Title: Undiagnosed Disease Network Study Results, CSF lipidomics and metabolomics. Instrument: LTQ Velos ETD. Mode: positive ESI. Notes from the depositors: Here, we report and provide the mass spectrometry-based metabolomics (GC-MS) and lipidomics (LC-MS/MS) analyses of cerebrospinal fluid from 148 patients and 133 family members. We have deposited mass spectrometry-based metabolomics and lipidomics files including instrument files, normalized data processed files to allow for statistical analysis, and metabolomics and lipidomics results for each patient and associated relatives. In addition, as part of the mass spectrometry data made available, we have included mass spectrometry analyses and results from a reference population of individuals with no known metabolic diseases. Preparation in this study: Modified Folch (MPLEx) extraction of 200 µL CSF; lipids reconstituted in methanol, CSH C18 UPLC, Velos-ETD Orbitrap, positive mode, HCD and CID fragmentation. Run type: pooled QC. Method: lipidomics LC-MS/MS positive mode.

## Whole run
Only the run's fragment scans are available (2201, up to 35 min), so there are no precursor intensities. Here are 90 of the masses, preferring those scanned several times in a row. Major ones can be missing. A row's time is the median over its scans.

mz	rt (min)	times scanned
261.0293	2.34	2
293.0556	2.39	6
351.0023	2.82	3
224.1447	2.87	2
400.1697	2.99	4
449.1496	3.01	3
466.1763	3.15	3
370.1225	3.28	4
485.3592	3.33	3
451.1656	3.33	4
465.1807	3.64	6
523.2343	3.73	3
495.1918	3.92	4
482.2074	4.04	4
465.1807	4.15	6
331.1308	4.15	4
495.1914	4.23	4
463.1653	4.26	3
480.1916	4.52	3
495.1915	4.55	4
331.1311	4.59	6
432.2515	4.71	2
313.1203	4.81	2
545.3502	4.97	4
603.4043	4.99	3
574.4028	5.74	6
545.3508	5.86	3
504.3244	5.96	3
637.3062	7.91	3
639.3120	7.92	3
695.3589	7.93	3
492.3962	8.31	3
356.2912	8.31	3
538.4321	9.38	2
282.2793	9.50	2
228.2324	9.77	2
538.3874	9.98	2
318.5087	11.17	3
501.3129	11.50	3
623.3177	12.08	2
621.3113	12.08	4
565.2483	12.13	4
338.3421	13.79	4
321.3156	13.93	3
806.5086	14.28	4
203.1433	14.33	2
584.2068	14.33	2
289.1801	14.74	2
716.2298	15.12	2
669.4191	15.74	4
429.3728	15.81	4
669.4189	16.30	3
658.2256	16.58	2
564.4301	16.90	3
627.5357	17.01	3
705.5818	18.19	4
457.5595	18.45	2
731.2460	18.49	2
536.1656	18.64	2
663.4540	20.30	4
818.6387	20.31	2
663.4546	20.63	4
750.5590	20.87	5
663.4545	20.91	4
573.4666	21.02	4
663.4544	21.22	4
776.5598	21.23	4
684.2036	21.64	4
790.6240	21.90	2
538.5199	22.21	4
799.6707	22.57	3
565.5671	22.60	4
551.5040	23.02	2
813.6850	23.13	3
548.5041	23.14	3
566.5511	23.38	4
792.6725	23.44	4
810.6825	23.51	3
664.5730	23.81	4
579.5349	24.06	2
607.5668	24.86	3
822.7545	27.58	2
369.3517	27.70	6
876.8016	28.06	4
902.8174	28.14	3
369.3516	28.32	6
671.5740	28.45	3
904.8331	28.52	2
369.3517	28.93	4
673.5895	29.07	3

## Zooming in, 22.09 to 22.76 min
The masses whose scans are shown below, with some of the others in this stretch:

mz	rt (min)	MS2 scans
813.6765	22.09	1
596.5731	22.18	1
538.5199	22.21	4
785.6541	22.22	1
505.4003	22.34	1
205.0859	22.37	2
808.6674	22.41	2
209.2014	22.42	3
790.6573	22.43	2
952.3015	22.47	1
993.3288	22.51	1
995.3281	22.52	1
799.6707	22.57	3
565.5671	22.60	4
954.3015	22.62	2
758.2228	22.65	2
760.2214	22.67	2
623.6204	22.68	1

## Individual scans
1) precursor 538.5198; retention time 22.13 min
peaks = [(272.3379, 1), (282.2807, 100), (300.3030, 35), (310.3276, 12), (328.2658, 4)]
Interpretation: Tentatively the lipid Cer 34:1;O2 (C34H67NO3, [M+H]+).
Peak assignments: 282.2807 = C18H36NO+

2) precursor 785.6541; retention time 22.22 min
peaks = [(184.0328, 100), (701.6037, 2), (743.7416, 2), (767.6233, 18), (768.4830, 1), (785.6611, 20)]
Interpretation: Best ion formula, uncertain: C45H90N2O6P+.

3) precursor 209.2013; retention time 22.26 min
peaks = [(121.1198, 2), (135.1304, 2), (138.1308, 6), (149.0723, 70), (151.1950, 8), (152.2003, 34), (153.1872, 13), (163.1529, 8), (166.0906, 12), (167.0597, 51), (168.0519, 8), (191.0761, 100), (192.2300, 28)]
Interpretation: The ion is C13H25N2+. This scan alone may not settle the call.

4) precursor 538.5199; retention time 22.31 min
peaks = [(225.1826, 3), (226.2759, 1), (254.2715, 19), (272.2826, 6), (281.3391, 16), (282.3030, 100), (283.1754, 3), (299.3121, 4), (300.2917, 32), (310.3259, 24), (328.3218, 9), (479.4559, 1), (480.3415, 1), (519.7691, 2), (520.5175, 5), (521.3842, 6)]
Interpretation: Best ion formula, uncertain: C34H68NO3+. This scan alone may not settle the call.

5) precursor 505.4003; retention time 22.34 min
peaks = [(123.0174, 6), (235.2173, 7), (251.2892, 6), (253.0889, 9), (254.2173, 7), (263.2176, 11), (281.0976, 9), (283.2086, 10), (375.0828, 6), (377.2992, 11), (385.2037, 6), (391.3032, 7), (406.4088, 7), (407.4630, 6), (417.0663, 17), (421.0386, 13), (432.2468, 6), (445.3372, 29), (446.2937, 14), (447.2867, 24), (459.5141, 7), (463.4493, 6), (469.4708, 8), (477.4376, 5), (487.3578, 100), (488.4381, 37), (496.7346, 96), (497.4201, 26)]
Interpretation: Best ion formula, uncertain: C30H53N2O4+. This scan alone may not settle the call.

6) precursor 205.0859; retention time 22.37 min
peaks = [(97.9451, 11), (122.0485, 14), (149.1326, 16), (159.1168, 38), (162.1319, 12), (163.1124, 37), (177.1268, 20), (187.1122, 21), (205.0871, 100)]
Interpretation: Best ion formula, uncertain: C12H13O3+. This scan alone may not settle the call.

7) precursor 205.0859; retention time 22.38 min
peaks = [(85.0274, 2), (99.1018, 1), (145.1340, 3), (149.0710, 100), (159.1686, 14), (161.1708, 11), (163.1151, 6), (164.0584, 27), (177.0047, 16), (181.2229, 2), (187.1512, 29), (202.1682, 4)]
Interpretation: Best ion formula, uncertain: C12H13O3+. This scan alone may not settle the call. Some main peaks are unassigned, so the spectrum may be mixed.

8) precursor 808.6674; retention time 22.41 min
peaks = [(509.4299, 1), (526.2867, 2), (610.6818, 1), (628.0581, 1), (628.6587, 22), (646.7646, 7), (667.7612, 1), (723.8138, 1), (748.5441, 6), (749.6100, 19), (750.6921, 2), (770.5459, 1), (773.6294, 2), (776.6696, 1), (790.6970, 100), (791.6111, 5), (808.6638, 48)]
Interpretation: The ion is C48H90NO8+. This scan alone may not settle the call.

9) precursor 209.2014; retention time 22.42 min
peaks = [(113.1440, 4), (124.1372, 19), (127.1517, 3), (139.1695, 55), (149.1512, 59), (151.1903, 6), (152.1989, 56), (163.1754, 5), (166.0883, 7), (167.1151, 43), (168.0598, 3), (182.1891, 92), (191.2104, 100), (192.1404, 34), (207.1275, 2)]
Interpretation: The ion is C13H25N2+. This scan alone may not settle the call.

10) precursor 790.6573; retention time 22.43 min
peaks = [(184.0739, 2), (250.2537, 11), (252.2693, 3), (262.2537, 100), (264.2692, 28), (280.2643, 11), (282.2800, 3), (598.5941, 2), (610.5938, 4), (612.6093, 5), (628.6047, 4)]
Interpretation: Tentatively the lipid HexCer 42:3;O2 (C48H89NO8, [M+H-H2O]+).
Peak assignments: 612.6093 = C42H78NO+; 280.2643 = C18H34NO+; 264.2692 = C18H34N+; 262.2537 = C18H32N+; 250.2537 = C17H32N+

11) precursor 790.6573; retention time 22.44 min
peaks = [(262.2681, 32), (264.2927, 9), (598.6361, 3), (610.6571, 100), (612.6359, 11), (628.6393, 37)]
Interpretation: The ion is C48H88NO7+. This scan alone may not settle the call.

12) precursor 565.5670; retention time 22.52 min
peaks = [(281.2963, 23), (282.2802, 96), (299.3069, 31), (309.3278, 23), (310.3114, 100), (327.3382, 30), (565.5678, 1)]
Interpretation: [M+H]+ of C36H72N2O2; probably N-[2-(hexadecanoylamino)ethyl]octadecanamide, CCCCCCCCCCCCCCCCCC(=O)NCCNC(=O)CCCCCCCCCCCCCCC or a near isomer. Likely class: Fatty Acyls.
Peak assignments: 565.5678 = precursor; 327.3382 = C20H43N2O+; 310.3114 = C20H40NO+; 309.3278 = C20H41N2+; 299.3069 = C18H39N2O+; 282.2802 = C18H36NO+; 281.2963 = C18H37N2+

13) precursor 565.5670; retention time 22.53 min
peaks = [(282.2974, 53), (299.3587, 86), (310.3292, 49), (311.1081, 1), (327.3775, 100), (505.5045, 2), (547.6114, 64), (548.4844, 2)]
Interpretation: The ion is C36H73N2O2+. This scan alone may not settle the call. Some main peaks are unassigned, so the spectrum may be mixed.

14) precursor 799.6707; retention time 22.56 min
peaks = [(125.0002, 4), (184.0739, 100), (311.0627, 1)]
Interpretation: Likely formula C46H91N2O6P ([M+H]+, ion C46H92N2O6P+).
Peak assignments: 184.0739 = C5H15NO4P+; 125.0002 = C2H6O4P+

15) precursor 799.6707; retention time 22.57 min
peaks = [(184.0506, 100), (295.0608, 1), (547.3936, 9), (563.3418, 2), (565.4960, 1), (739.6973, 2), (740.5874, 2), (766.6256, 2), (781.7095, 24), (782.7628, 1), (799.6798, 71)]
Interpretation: Best ion formula, uncertain: C46H92N2O6P+. This scan alone may not settle the call.

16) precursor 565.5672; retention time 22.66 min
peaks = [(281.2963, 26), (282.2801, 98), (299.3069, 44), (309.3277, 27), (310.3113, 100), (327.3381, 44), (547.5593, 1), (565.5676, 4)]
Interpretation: [M+H]+ of C36H72N2O2; probably N-[2-(hexadecanoylamino)ethyl]octadecanamide, CCCCCCCCCCCCCCCCCC(=O)NCCNC(=O)CCCCCCCCCCCCCCC or a near isomer.
Peak assignments: 565.5676 = precursor; 327.3381 = C20H43N2O+; 310.3113 = C20H40NO+; 309.3277 = C20H41N2+; 299.3069 = C18H39N2O+; 282.2801 = C18H36NO+; 281.2963 = C18H37N2+

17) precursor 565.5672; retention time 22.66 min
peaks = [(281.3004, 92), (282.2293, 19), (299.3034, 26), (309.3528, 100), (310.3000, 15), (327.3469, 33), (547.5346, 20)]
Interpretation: Best ion formula, uncertain: C36H73N2O2+.

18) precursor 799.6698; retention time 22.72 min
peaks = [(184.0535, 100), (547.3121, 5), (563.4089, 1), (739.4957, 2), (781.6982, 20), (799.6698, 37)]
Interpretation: Best ion formula, uncertain: C46H92N2O6P+.

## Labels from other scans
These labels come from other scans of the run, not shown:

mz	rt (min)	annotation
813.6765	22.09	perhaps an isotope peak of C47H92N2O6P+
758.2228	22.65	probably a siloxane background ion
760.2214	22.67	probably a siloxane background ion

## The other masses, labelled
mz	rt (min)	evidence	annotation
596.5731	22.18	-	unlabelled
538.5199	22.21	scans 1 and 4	tentatively Cer 34:1;O2, C34H67NO3 [M+H]+
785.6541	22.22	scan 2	tentatively C45H90N2O6P+
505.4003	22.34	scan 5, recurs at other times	tentatively C30H53N2O4+ (perhaps background, or a peak's tail)
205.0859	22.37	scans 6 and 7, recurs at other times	tentatively C12H13O3+ (perhaps background, or a peak's tail)
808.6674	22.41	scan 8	probably C48H90NO8+
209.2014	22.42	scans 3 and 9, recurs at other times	probably C13H25N2+ (perhaps background, or a peak's tail)
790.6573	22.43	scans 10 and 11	tentatively HexCer 42:3;O2, C48H89NO8 [M+H-H2O]+
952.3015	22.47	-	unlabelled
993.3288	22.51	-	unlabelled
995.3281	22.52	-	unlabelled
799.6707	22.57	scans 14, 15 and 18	probably C46H91N2O6P [M+H]+
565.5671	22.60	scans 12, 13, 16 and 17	likely N-[2-(hexadecanoylamino)ethyl]octadecanamide or an isomer, C36H72N2O2 [M+H]+, usually a lab contaminant
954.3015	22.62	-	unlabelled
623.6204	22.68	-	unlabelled